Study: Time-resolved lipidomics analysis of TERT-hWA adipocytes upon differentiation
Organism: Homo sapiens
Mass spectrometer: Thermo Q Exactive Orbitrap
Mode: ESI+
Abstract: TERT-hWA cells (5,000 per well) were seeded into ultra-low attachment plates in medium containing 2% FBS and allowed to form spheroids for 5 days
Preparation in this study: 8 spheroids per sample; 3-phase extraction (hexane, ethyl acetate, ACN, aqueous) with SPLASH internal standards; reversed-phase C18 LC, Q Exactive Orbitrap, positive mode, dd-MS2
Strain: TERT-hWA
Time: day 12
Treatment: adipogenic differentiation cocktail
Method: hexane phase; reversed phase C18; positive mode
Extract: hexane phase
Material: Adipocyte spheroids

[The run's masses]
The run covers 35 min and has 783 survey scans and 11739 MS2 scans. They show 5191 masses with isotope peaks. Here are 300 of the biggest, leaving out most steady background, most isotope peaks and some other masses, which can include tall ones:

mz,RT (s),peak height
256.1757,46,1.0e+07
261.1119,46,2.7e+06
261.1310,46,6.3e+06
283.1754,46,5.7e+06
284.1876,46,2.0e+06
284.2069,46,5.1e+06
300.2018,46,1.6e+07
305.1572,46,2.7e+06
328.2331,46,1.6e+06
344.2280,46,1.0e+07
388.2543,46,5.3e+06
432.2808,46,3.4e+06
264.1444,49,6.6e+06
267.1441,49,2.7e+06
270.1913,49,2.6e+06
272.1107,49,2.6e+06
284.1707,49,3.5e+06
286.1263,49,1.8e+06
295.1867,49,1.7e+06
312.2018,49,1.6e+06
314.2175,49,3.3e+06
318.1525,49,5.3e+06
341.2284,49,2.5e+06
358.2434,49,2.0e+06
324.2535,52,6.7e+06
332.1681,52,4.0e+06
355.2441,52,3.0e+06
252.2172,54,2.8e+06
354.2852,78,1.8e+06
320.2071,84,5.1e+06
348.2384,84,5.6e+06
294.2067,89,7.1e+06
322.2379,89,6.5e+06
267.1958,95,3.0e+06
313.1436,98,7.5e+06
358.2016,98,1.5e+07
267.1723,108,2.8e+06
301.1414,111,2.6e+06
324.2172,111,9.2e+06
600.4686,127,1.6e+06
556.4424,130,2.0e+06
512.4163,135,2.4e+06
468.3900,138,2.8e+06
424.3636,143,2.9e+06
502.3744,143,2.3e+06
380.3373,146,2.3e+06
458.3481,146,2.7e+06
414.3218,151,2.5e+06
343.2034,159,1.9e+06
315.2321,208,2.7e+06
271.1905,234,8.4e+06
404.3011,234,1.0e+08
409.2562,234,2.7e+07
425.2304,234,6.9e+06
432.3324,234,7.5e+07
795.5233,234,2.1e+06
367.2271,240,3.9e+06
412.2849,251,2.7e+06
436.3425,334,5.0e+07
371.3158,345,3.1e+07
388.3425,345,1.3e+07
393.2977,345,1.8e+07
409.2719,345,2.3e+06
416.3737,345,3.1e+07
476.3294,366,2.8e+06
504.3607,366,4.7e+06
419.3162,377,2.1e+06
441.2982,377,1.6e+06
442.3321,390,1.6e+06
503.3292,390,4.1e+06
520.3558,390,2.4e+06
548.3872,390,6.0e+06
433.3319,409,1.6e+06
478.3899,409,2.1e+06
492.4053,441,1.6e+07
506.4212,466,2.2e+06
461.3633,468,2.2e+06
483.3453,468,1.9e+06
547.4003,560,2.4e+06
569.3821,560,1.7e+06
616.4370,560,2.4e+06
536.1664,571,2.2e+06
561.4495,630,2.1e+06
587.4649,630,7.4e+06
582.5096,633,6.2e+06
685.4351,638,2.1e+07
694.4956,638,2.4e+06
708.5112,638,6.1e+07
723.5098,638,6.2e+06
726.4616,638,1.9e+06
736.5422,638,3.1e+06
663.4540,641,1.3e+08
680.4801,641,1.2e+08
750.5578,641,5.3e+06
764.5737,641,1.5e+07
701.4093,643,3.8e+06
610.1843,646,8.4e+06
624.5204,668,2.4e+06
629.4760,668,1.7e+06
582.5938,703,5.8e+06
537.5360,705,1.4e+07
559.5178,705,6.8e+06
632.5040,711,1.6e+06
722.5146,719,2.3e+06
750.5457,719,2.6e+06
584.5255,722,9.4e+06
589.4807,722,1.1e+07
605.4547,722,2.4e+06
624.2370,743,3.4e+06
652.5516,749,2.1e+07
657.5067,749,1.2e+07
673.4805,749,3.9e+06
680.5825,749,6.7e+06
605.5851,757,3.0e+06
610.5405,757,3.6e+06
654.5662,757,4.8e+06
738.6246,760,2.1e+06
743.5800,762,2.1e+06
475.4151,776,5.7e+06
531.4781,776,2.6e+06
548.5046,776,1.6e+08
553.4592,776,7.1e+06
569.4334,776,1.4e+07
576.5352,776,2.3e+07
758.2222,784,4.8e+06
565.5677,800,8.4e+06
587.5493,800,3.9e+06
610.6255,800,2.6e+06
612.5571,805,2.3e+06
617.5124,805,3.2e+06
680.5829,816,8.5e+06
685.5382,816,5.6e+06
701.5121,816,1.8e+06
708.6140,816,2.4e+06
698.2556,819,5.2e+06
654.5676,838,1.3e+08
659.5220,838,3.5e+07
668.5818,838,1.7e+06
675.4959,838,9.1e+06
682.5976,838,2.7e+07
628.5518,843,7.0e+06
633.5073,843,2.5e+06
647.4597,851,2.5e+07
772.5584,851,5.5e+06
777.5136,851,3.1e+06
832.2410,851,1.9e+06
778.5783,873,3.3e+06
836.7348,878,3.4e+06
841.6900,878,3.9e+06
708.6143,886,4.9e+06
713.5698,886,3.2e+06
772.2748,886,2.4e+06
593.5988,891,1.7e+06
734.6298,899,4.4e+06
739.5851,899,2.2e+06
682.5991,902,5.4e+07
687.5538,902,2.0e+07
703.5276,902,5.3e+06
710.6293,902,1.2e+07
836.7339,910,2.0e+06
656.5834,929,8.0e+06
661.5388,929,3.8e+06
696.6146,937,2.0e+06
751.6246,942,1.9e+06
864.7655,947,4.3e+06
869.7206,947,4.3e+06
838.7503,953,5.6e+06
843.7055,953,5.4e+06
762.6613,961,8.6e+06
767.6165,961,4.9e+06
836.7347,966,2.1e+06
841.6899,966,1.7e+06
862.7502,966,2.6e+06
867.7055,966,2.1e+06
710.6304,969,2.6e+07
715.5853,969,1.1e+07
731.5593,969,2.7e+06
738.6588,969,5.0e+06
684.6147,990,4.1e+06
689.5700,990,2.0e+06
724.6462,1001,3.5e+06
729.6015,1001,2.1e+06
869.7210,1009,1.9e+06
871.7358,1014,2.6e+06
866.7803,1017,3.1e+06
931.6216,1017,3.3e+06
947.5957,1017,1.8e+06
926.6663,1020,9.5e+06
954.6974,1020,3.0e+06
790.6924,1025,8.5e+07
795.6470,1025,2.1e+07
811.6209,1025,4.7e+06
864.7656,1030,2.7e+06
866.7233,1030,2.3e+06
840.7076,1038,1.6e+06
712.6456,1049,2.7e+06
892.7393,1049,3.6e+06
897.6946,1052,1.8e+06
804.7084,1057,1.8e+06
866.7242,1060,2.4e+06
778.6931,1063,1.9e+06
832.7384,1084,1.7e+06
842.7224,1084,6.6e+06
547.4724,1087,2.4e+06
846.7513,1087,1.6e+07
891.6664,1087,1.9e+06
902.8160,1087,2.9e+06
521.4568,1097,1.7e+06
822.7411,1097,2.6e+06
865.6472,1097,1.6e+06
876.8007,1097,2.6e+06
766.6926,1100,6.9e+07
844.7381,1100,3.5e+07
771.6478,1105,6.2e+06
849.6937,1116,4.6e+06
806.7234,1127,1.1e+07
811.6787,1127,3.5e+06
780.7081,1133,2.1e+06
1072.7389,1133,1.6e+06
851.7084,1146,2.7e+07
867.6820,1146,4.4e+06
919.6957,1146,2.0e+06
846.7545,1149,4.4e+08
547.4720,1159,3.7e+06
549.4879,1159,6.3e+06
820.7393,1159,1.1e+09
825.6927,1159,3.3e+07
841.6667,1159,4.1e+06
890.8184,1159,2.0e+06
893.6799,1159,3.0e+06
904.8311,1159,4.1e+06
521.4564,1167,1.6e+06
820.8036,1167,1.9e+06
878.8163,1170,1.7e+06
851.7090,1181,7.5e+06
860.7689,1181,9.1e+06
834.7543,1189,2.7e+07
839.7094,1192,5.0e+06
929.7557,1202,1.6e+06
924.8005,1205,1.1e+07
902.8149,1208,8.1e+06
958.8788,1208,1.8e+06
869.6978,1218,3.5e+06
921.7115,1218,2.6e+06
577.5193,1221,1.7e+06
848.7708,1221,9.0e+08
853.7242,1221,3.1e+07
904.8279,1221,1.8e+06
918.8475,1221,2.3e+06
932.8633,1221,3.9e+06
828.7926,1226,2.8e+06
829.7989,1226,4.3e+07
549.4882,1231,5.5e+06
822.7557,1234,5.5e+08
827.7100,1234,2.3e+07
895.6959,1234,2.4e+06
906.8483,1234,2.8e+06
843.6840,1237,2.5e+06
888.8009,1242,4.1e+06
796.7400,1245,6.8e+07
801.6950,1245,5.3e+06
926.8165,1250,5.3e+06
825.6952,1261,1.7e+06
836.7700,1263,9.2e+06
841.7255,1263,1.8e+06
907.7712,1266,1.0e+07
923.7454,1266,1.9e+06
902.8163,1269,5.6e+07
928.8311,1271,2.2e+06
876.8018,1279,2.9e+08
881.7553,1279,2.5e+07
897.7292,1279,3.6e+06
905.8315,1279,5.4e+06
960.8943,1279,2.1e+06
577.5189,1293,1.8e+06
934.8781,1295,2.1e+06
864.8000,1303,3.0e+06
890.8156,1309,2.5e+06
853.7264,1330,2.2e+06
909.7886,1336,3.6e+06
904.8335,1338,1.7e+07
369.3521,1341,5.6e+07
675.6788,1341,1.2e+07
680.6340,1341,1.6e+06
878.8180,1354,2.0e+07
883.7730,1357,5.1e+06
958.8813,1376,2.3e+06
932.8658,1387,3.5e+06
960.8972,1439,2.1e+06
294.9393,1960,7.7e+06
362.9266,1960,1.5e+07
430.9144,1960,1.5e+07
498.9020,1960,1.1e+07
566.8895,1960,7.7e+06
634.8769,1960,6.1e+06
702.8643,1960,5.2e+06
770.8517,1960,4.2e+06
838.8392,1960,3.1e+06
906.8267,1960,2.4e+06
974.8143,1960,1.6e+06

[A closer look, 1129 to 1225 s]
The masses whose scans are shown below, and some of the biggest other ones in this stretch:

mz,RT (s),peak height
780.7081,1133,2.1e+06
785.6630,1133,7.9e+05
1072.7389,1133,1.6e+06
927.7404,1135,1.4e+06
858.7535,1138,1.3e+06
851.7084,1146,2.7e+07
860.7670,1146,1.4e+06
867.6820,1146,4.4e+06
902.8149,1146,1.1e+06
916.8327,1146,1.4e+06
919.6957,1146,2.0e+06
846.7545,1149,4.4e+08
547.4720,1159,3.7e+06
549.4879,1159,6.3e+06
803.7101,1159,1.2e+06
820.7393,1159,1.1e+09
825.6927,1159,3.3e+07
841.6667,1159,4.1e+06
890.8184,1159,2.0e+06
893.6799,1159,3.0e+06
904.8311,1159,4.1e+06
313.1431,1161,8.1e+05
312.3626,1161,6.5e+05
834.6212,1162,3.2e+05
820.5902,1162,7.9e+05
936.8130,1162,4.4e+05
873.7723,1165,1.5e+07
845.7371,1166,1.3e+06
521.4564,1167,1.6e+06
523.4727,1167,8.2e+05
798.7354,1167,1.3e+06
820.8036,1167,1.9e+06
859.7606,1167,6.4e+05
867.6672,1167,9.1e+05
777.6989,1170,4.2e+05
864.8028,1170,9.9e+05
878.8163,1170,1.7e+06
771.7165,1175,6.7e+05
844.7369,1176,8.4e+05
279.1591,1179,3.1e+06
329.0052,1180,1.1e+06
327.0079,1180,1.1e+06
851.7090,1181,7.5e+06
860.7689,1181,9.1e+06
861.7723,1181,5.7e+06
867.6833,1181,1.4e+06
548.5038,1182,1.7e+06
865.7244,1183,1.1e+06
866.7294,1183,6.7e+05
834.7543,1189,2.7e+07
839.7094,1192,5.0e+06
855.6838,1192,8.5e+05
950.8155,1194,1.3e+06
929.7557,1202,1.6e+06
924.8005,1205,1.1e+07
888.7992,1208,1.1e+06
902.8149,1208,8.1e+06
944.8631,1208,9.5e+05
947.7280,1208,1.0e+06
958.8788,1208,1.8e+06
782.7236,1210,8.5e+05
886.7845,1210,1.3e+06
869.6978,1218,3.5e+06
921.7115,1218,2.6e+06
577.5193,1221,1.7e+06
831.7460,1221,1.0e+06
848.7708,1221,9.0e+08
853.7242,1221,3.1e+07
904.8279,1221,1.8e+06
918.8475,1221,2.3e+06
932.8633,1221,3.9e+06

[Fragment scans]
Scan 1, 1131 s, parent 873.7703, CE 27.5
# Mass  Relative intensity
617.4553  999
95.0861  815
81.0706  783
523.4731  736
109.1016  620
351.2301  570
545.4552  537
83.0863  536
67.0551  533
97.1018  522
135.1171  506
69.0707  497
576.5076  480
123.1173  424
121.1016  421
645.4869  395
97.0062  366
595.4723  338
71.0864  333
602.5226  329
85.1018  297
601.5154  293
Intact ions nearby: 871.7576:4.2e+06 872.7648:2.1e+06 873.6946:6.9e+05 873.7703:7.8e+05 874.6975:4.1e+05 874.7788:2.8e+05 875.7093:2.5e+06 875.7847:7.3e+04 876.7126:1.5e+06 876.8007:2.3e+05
Ion formula probably C54H101N2O6+. This ion alone may not settle the call.
Annotated peaks:
67.0551 C5H7+
69.0707 C5H9+
71.0864 C5H11+
81.0706 C6H9+
83.0863 C6H11+
85.1018 C6H13+
95.0861 C7H11+
97.1018 C7H13+
109.1016 C8H13+
121.1016 C9H13+
123.1173 C9H15+
135.1171 C10H15+
351.2301 C19H31N2O4+
523.4731 C33H63O4+
545.4552 C30H61N2O6+
595.4723 C34H63N2O6+
601.5154 C34H69N2O6+

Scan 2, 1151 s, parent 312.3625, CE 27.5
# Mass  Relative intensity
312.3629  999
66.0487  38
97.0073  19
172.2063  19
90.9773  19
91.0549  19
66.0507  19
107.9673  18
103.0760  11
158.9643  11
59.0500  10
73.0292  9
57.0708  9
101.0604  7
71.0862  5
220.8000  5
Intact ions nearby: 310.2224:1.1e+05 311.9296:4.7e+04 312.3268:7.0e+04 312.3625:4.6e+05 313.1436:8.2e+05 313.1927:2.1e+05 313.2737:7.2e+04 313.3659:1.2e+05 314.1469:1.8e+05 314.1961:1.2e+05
Ion formula probably C21H46N+. This scan alone may not settle the call.

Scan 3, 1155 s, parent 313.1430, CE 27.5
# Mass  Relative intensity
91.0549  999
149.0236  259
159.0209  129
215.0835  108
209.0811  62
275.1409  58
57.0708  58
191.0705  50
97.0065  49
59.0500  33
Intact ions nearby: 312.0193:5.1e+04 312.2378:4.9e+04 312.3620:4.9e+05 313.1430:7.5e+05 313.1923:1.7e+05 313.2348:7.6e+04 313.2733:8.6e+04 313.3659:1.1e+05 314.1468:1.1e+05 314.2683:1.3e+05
[M+H]+ of C19H20O4; probably Benzyl butyl phthalate, CCCCOC(=O)c1ccccc1C(=O)OCc1ccccc1 or a near isomer. Class: Benzene and substituted derivatives.
Annotated peaks:
57.0708 C4H9+
91.0549 C7H7+
149.0236 C8H5O3+
191.0705 C11H11O3+
209.0811 C11H13O4+

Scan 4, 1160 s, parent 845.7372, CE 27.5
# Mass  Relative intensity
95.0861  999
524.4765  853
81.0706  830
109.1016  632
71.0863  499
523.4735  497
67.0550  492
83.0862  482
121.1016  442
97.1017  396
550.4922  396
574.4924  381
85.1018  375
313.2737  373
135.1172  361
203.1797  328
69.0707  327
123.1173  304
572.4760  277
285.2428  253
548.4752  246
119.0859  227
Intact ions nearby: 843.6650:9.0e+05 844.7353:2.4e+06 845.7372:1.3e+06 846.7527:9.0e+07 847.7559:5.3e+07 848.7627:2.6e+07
Small ions: 135.1172 C10H15+, 123.1173 C9H15+, 121.1016 C9H13+, 119.0859 C9H11+, 109.1016 C8H13+, 97.1017 C7H13+, 95.0861 C7H11+, 85.1018 C6H13+, 83.0862 C6H11+, 81.0706 C6H9+, 71.0863 C5H11+, 69.0707 C5H9+, 67.0550 C5H7+.

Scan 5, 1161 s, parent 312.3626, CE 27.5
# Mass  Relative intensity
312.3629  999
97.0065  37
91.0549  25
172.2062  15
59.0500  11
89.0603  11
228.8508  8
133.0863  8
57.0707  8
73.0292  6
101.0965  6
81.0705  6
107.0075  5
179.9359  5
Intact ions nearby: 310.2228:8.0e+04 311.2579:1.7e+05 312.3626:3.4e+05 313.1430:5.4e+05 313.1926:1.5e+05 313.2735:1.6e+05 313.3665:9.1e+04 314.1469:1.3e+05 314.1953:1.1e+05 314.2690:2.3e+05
Ion formula probably C21H46N+. This scan alone may not settle the call.

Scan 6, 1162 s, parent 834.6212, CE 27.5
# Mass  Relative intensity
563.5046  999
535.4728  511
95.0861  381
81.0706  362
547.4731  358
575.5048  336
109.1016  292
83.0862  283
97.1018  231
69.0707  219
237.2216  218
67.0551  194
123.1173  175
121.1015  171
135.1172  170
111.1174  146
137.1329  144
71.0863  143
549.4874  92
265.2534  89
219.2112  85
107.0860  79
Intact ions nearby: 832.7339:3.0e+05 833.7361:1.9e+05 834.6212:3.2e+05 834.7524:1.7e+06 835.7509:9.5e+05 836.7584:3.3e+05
Small ions: 137.1329 C10H17+, 135.1172 C10H15+, 123.1173 C9H15+, 121.1015 C9H13+, 111.1174 C8H15+, 109.1016 C8H13+, 107.0860 C8H11+, 97.1018 C7H13+, 95.0861 C7H11+, 83.0862 C6H11+, 81.0706 C6H9+, 71.0863 C5H11+, 69.0707 C5H9+, 67.0551 C5H7+. The spectrum may be mixed.

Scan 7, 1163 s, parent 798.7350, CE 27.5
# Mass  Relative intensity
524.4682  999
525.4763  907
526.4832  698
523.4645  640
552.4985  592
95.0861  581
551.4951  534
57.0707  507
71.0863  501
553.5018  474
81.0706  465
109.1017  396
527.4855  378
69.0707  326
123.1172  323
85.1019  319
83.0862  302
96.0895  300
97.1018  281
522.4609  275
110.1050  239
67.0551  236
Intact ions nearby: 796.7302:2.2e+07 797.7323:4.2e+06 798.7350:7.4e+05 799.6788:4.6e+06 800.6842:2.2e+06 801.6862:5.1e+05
Small ions: 123.1172 C9H15+, 109.1017 C8H13+, 97.1018 C7H13+, 95.0861 C7H11+, 85.1019 C6H13+, 83.0862 C6H11+, 81.0706 C6H9+, 71.0863 C5H11+, 69.0707 C5H9+, 67.0551 C5H7+, 57.0707 C4H9+.

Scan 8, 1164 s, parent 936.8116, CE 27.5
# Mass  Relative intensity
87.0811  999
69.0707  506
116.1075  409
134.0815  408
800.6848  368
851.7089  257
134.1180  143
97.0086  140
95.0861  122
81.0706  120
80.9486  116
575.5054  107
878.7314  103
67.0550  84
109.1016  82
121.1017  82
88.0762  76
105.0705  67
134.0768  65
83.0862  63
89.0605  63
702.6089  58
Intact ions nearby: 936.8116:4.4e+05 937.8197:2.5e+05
Small ions: 134.1180 C6H16NO2+, 134.0815 C5H12NO3+, 121.1017 C9H13+, 116.1075 C6H14NO+, 109.1016 C8H13+, 105.0705 C8H9+, 95.0861 C7H11+, 89.0605 C4H9O2+, 88.0762 C4H10NO+, 87.0811 C5H11O+, 83.0862 C6H11+, 81.0706 C6H9+, 69.0707 C5H9+, 67.0550 C5H7+.

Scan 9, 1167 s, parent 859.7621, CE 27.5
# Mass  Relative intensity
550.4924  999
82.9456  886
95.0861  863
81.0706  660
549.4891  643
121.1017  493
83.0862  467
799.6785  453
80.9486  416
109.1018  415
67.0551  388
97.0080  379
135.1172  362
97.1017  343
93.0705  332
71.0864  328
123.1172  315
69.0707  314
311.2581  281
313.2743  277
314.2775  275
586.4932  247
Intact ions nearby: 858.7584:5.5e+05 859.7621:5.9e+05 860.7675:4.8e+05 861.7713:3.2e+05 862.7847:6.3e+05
Ion formula probably C54H100NO6+. What was isolated is the M+1 isotope of that ion.

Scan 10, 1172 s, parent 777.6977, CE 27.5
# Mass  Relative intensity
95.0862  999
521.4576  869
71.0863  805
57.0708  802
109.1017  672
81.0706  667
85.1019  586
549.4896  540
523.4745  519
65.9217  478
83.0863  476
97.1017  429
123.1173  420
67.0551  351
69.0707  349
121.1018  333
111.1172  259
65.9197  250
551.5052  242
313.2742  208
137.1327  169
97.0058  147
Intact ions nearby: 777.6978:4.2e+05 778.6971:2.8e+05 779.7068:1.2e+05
Ion formula probably C49H93O6+.
Annotated peaks:
57.0708 C4H9+
67.0551 C5H7+
69.0707 C5H9+
71.0863 C5H11+
81.0706 C6H9+
83.0863 C6H11+
85.1019 C6H13+
95.0862 C7H11+
97.1017 C7H13+
109.1017 C8H13+
111.1172 C8H15+
121.1018 C9H13+
123.1173 C9H15+
137.1327 C10H17+
313.2742 C19H37O3+
521.4576 C33H61O4+
523.4745 C33H63O4+
549.4896 C35H65O4+
551.5052 C35H67O4+

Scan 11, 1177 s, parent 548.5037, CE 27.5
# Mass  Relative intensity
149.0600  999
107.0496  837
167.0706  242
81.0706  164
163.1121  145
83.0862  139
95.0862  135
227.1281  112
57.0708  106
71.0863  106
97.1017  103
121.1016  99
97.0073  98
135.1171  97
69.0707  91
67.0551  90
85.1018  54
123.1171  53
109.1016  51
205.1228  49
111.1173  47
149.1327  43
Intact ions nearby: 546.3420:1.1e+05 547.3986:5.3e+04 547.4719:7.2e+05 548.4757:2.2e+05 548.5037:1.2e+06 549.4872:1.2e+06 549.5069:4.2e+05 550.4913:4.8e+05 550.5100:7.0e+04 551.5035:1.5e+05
[M+NH4]+ of C35H62O3; probably Irganox 1076, CCCCCCCCCCCCCCCCCCOC(=O)CCc1cc(C(C)(C)C)c(O)c(C(C)(C)C)c1 or a near isomer. Class: Fatty Acyls.
Annotated peaks:
57.0708 C4H9+
67.0551 C5H7+
69.0707 C5H9+
71.0863 C5H11+
81.0706 C6H9+
83.0862 C6H11+
85.1018 C6H13+
95.0862 C7H11+
97.1017 C7H13+
107.0496 C7H7O+
109.1016 C8H13+
111.1173 C8H15+
121.1016 C9H13+
123.1171 C9H15+
135.1171 C10H15+
149.0600 C9H9O2+
149.1327 C11H17+
163.1121 C11H15O+
167.0706 C9H11O3+
205.1228 C13H17O2+

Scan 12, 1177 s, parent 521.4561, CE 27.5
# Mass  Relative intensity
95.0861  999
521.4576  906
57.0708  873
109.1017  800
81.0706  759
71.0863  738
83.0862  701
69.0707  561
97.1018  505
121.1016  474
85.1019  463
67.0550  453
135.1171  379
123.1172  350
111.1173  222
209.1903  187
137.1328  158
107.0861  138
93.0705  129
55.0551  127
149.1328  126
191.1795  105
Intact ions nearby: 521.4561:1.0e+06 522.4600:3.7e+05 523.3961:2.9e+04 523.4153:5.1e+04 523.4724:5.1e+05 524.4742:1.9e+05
The ion is C33H61O4+. Class: Glycerolipids.
Annotated peaks:
55.0551 C4H7+
57.0708 C4H9+
67.0550 C5H7+
69.0707 C5H9+
71.0863 C5H11+
81.0706 C6H9+
83.0862 C6H11+
85.1019 C6H13+
93.0705 C7H9+
95.0861 C7H11+
97.1018 C7H13+
107.0861 C8H11+
109.1017 C8H13+
111.1173 C8H15+
121.1016 C9H13+
123.1172 C9H15+
135.1171 C10H15+
137.1328 C10H17+
149.1328 C11H17+
191.1795 C14H23+
209.1903 C14H25O+
521.4576 C33H61O4+ (precursor)

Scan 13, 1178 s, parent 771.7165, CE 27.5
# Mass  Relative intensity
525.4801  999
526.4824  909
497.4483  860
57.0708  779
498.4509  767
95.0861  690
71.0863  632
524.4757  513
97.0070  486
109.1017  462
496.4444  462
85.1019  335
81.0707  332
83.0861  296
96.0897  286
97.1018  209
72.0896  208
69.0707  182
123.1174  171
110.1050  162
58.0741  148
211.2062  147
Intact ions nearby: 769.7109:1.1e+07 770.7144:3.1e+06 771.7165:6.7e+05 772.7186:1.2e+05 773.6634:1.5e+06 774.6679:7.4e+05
Small ions: 123.1174 C9H15+, 109.1017 C8H13+, 97.1018 C7H13+, 95.0861 C7H11+, 85.1019 C6H13+, 83.0861 C6H11+, 81.0707 C6H9+, 71.0863 C5H11+, 69.0707 C5H9+, 57.0708 C4H9+.

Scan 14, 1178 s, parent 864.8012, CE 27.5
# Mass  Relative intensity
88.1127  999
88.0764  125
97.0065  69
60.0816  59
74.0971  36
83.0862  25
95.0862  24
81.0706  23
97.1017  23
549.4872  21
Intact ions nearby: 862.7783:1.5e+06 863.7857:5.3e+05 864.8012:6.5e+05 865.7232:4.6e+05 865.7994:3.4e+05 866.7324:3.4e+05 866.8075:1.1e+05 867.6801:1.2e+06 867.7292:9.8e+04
Ion formula probably C54H106NO6+. Class: Glycerolipids.

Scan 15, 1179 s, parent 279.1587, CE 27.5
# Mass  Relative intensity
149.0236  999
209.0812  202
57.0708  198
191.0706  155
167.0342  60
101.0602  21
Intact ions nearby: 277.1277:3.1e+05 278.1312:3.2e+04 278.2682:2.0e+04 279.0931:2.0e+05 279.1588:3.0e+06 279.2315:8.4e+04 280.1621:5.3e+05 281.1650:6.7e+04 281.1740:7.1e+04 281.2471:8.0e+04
Ion C16H23O4+, likely [M+H]+ of C16H22O4; structure open. Class: Benzene and substituted derivatives.
Annotated peaks:
57.0708 C4H9+
149.0236 C8H5O3+
167.0342 C8H7O4+
191.0706 C11H11O3+ (C5H12O lost)
209.0812 C11H13O4+ (C5H10 lost)
Candidates for C16H22O4 [M+H]+, with the chance of each:
6% 2-O-pentan-2-yl 1-O-propyl benzene-1,2-dicarboxylate, CCCOC(=O)c1ccccc1C(=O)OC(C)CCC
4% Dibutyl phthalate, CCCCOC(=O)c1ccccc1C(=O)OCCCC
3% Diisobutyl phthalate, CC(C)COC(=O)c1ccccc1C(=O)OCC(C)C
87% not listed

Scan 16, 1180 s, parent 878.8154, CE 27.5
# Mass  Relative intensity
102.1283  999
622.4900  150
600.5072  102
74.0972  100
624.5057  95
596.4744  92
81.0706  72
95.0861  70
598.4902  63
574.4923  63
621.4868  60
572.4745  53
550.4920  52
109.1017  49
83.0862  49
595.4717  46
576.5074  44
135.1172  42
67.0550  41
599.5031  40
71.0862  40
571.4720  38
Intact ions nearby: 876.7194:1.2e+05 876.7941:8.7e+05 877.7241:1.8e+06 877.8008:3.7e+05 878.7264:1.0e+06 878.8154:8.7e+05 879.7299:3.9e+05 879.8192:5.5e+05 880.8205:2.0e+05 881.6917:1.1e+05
Ion formula probably C55H108NO6+. Class: Glycerolipids. The spectrum may be mixed.
Annotated peaks:
67.0550 C5H7+
71.0862 C5H11+
81.0706 C6H9+
83.0862 C6H11+
95.0861 C7H11+
109.1017 C8H13+
135.1172 C10H15+

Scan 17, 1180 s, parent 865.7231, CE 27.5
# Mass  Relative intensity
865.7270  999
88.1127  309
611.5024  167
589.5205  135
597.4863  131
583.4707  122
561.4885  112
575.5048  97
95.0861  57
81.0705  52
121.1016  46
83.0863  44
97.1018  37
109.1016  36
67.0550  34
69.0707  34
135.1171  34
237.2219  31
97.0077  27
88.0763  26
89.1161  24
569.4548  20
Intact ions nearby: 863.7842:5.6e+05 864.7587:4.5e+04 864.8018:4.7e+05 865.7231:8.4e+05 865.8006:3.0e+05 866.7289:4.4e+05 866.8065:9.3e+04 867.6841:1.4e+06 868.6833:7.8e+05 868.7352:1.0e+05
The ion is C54H98NaO6+. Class: Glycerolipids. This scan alone may not settle the call.
Annotated peaks:
67.0550 C5H7+
69.0707 C5H9+
81.0705 C6H9+
83.0863 C6H11+
95.0861 C7H11+
97.1018 C7H13+
109.1016 C8H13+
121.1016 C9H13+
135.1171 C10H15+
237.2219 C16H29O+
569.4548 C35H62NaO4+
583.4707 C36H64NaO4+
597.4863 C37H66NaO4+
611.5024 C38H68NaO4+
865.7270 C54H98NaO6+ (precursor)

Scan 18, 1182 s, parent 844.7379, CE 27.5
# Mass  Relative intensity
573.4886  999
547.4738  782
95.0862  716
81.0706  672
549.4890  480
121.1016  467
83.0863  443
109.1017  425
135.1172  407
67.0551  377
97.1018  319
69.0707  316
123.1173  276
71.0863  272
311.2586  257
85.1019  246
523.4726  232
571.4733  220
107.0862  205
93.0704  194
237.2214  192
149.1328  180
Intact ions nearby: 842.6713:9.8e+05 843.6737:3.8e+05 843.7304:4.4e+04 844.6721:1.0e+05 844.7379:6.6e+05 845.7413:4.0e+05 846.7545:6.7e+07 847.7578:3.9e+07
[M+NH4]+ of TG 50:4, C53H94O6 (rule-based lipid annotation).
Annotated peaks:
67.0551 C5H7+
69.0707 C5H9+
71.0863 C5H11+
81.0706 C6H9+
83.0863 C6H11+
85.1019 C6H13+
93.0704 C7H9+
95.0862 C7H11+
97.1018 C7H13+
107.0862 C8H11+
109.1017 C8H13+
121.1016 C9H13+
123.1173 C9H15+
135.1172 C10H15+
149.1328 C11H17+
237.2214 C16H29O+
311.2586 C19H35O3+
523.4726 C33H63O4+
547.4738 C35H63O4+
549.4890 C35H65O4+
571.4733 C37H63O4+
573.4886 C37H65O4+

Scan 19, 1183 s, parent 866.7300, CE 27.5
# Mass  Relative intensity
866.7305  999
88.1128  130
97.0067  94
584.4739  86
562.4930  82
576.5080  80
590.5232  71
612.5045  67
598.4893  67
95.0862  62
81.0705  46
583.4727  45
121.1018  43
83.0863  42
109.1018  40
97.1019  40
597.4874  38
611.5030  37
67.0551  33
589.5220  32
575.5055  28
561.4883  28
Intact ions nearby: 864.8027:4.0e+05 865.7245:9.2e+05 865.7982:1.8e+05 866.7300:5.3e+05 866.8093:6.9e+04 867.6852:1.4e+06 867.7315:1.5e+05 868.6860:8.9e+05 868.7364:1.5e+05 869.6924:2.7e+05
The ion is C54H98NaO6+. Class: Glycerolipids. What was isolated is the M+1 isotope of that ion.

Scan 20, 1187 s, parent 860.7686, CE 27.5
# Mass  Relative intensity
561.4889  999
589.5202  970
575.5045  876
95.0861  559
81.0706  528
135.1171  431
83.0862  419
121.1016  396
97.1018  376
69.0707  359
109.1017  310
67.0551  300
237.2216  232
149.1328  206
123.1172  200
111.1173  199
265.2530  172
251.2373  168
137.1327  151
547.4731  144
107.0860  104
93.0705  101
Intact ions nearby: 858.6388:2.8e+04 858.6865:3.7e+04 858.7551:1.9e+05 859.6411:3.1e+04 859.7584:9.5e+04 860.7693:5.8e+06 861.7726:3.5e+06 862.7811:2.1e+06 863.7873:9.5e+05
[M+NH4]+ of TG 51:3, C54H98O6 (rule-based lipid annotation). Sum composition; the individual chains are not resolved.
Annotated peaks:
67.0551 C5H7+
69.0707 C5H9+
81.0706 C6H9+
83.0862 C6H11+
93.0705 C7H9+
95.0861 C7H11+
97.1018 C7H13+
107.0860 C8H11+
109.1017 C8H13+
111.1173 C8H15+
121.1016 C9H13+
123.1172 C9H15+
135.1171 C10H15+
137.1327 C10H17+
149.1328 C11H17+
237.2216 C16H29O+
251.2373 C17H31O+
265.2530 C18H33O+
547.4731 C35H63O4+
561.4889 C36H65O4+
575.5045 C37H67O4+
589.5202 C38H69O4+

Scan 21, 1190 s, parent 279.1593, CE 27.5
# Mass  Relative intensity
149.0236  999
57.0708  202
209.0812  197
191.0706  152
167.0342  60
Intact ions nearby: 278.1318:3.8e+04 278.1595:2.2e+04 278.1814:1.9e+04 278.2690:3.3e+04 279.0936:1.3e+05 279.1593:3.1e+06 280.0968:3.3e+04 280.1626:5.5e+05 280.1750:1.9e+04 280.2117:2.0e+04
Ion C16H23O4+, likely [M+H]+ of C16H22O4; structure open. Class: Benzene and substituted derivatives.
Annotated peaks:
57.0708 C4H9+
149.0236 C8H5O3+
167.0342 C8H7O4+
191.0706 C11H11O3+ (C5H12O lost)
209.0812 C11H13O4+ (C5H10 lost)
Candidates for C16H22O4 [M+H]+, with the chance of each:
6% 2-O-pentan-2-yl 1-O-propyl benzene-1,2-dicarboxylate, CCCOC(=O)c1ccccc1C(=O)OC(C)CCC
4% Dibutyl phthalate, CCCCOC(=O)c1ccccc1C(=O)OCCCC
3% Diisobutyl phthalate, CC(C)COC(=O)c1ccccc1C(=O)OCC(C)C
87% not listed

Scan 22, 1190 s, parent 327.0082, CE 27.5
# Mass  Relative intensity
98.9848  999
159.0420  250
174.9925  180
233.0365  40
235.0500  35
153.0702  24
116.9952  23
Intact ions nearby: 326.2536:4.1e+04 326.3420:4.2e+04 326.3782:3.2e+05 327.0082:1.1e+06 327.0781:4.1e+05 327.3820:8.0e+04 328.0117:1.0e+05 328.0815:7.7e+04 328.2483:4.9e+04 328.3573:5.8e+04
Ion formula probably C9H19Cl3O4P+.

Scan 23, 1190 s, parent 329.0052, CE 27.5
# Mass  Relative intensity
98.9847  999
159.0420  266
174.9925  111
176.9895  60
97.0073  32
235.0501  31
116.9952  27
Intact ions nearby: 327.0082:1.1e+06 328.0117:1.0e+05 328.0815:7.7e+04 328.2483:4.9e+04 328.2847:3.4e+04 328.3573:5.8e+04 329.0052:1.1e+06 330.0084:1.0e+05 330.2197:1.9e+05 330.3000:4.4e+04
Ion formula probably C9H19Cl3O4P+. What was isolated is the M+2 isotope of that ion.

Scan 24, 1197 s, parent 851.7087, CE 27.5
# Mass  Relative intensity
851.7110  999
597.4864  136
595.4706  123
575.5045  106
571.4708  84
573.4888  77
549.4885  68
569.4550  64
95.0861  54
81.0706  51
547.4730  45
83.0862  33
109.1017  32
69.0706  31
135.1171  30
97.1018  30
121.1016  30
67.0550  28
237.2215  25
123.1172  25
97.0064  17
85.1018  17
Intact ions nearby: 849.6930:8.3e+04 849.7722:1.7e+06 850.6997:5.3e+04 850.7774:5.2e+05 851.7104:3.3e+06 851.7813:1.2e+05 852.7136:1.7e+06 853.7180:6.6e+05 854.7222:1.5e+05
Ion C53H96NaO6+, likely [M+Na]+ of C53H96O6; structure open. Class: Glycerolipids.
Annotated peaks:
67.0550 C5H7+
69.0706 C5H9+
81.0706 C6H9+
83.0862 C6H11+
85.1018 C6H13+
95.0861 C7H11+
97.1018 C7H13+
109.1017 C8H13+
121.1016 C9H13+
123.1172 C9H15+
135.1171 C10H15+
237.2215 C16H29O+
569.4550 C35H62NaO4+
571.4708 C35H64NaO4+
595.4706 C37H64NaO4+
597.4864 C37H66NaO4+
851.7110 C53H96NaO6+ (precursor)

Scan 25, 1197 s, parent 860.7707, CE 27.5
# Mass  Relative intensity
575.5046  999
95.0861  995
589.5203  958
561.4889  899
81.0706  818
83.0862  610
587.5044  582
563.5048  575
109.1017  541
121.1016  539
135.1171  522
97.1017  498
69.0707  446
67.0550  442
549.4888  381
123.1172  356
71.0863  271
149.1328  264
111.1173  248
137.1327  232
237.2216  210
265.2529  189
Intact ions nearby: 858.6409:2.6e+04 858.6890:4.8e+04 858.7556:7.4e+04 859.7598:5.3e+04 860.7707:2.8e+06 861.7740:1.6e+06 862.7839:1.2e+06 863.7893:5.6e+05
Lipid: TG 51:3 (C54H98O6, [M+NH4]+). Sum composition; the individual chains are not resolved.
Annotated peaks:
67.0550 C5H7+
69.0707 C5H9+
71.0863 C5H11+
81.0706 C6H9+
83.0862 C6H11+
95.0861 C7H11+
97.1017 C7H13+
109.1017 C8H13+
111.1173 C8H15+
121.1016 C9H13+
123.1172 C9H15+
135.1171 C10H15+
137.1327 C10H17+
149.1328 C11H17+
237.2216 C16H29O+
265.2529 C18H33O+
549.4888 C35H65O4+
561.4889 C36H65O4+
563.5048 C36H67O4+
575.5046 C37H67O4+
587.5044 C38H67O4+
589.5203 C38H69O4+

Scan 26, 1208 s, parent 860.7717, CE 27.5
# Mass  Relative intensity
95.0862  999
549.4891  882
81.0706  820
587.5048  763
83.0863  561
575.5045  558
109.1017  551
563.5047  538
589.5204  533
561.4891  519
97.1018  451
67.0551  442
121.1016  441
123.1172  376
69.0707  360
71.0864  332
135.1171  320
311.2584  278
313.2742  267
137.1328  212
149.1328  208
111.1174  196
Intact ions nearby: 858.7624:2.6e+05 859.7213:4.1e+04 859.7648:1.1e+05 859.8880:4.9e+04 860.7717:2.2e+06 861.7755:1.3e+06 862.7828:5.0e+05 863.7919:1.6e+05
Lipid: TG 51:3 (C54H98O6, [M+NH4]+). Sum composition; the individual chains are not resolved.
Annotated peaks:
67.0551 C5H7+
69.0707 C5H9+
71.0864 C5H11+
81.0706 C6H9+
83.0863 C6H11+
95.0862 C7H11+
97.1018 C7H13+
109.1017 C8H13+
111.1174 C8H15+
121.1016 C9H13+
123.1172 C9H15+
135.1171 C10H15+
137.1328 C10H17+
149.1328 C11H17+
311.2584 C19H35O3+
313.2742 C19H37O3+
549.4891 C35H65O4+
561.4891 C36H65O4+
563.5047 C36H67O4+
575.5045 C37H67O4+
587.5048 C38H67O4+
589.5204 C38H69O4+

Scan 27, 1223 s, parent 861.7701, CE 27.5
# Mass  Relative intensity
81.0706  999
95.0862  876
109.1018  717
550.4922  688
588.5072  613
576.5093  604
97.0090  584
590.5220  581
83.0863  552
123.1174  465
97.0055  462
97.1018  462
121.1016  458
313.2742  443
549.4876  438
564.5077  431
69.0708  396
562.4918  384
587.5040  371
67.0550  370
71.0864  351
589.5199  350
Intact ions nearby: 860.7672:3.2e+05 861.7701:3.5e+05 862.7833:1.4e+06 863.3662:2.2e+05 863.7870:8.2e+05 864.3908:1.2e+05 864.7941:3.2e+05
Ion formula probably C54H102NO6+.

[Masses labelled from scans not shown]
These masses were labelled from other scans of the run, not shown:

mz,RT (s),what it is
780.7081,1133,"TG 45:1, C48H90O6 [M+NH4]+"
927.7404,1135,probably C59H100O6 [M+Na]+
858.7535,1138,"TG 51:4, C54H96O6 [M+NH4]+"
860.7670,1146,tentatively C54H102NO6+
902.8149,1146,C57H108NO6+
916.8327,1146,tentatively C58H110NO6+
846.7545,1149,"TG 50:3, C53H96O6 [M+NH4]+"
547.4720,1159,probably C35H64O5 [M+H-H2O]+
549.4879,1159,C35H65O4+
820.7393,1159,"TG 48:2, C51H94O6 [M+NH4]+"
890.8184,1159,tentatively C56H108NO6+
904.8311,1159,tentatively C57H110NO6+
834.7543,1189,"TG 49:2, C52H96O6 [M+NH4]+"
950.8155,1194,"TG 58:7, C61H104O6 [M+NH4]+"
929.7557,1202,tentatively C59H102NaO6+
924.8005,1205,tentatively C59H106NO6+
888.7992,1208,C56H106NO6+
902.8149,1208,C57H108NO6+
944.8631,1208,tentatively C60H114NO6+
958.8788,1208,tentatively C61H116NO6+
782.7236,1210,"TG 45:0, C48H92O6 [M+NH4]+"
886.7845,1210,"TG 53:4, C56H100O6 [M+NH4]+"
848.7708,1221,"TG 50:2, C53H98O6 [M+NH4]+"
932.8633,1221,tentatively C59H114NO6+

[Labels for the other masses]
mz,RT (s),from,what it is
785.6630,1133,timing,probably [M+Na]+ of the molecule that gives 780.7081 (TG 45:1)
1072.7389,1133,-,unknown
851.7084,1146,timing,probably [M+Na]+ of the molecule that gives 846.7545 (TG 50:3)
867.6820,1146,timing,probably [M+K]+ of the molecule that gives 846.7545 (TG 50:3)
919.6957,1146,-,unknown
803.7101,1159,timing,probably [M+H]+ of the molecule that gives 820.7393 (TG 48:2)
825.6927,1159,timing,probably [M+Na]+ of the molecule that gives 820.7393 (TG 48:2)
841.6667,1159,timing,probably [M+K]+ of the molecule that gives 820.7393 (TG 48:2)
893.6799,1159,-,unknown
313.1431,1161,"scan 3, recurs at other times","likely Benzyl butyl phthalate or an isomer, C19H20O4 [M+H]+, usually a lab contaminant (perhaps background, or a peak's tail)"
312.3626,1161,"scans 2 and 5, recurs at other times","tentatively C21H46N+ (perhaps background, or a peak's tail)"
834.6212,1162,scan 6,unknown
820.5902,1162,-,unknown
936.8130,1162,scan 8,unknown
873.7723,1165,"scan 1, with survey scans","probably an isotope peak of 872.7686, and not the ion that its scan alone suggests"
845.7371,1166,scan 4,unknown
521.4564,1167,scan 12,C33H61O4+
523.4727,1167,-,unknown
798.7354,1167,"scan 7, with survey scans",probably an isotope peak of 794.7239
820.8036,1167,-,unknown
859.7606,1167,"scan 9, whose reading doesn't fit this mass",unknown
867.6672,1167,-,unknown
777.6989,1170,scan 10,tentatively C49H93O6+
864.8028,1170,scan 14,tentatively C54H106NO6+
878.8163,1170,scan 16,tentatively C55H108NO6+ (the spectrum may be mixed)
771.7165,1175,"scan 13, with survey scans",probably an isotope peak of 768.7078
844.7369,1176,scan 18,"TG 50:4, C53H94O6 [M+NH4]+"
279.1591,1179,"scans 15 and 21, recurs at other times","probably C16H22O4 [M+H]+ (perhaps background, or a peak's tail)"
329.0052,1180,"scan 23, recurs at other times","perhaps an isotope peak of C9H19Cl3O4P+ (perhaps background, or a peak's tail)"
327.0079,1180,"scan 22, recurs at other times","tentatively C9H19Cl3O4P+ (perhaps background, or a peak's tail)"
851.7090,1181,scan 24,probably C53H96O6 [M+Na]+
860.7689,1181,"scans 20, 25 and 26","TG 51:3, C54H98O6 [M+NH4]+"
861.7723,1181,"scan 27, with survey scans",probably an isotope peak of 860.7689
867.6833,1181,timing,probably [M+K]+ of the molecule that gives 851.7090 (C53H96O6)
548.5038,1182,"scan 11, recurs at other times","likely Irganox 1076 or an isomer, C35H62O3 [M+NH4]+, usually a lab contaminant (perhaps background, or a peak's tail)"
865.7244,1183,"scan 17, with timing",probably [M+Na]+ of the molecule that gives 860.7689 (TG 51:3)
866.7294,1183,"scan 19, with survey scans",probably an isotope peak of 865.7244
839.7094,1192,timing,probably [M+Na]+ of the molecule that gives 834.7543 (TG 49:2)
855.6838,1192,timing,probably [M+K]+ of the molecule that gives 834.7543 (TG 49:2)
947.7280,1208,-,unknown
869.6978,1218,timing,probably [M+K]+ of the molecule that gives 848.7708 (TG 50:2)
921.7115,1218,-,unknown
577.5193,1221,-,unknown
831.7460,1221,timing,probably [M+H]+ of the molecule that gives 848.7708 (TG 50:2)
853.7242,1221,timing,probably [M+Na]+ of the molecule that gives 848.7708 (TG 50:2)
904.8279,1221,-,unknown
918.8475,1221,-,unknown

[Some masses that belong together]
- At 1133 s, 2 masses probably come from one molecule, TG 45:1 (C48H90O6): 780.7081 [M+NH4]+ and 785.6630 [M+Na]+.
- At 1149 s, 3 masses probably come from one molecule, TG 50:3 (C53H96O6): 846.7545 [M+NH4]+, 851.7084 [M+Na]+ and 867.6820 [M+K]+.
- At 1159 s, 4 masses probably come from one molecule, TG 48:2 (C51H94O6): 820.7393 [M+NH4]+, 803.7101 [M+H]+, 825.6927 [M+Na]+ and 841.6667 [M+K]+.
- At 1181 s, 2 masses probably come from one molecule, TG 51:3 (C54H98O6): 860.7689 [M+NH4]+ and 865.7244 [M+Na]+.
- At 1181 s, 2 masses probably come from one molecule, C53H96O6: 851.7090 [M+Na]+ and 867.6833 [M+K]+.
- At 1189 s, 3 masses probably come from one molecule, TG 49:2 (C52H96O6): 834.7543 [M+NH4]+, 839.7094 [M+Na]+ and 855.6838 [M+K]+.
- At 1221 s, 4 masses probably come from one molecule, TG 50:2 (C53H98O6): 848.7708 [M+NH4]+, 831.7460 [M+H]+, 853.7242 [M+Na]+ and 869.6978 [M+K]+.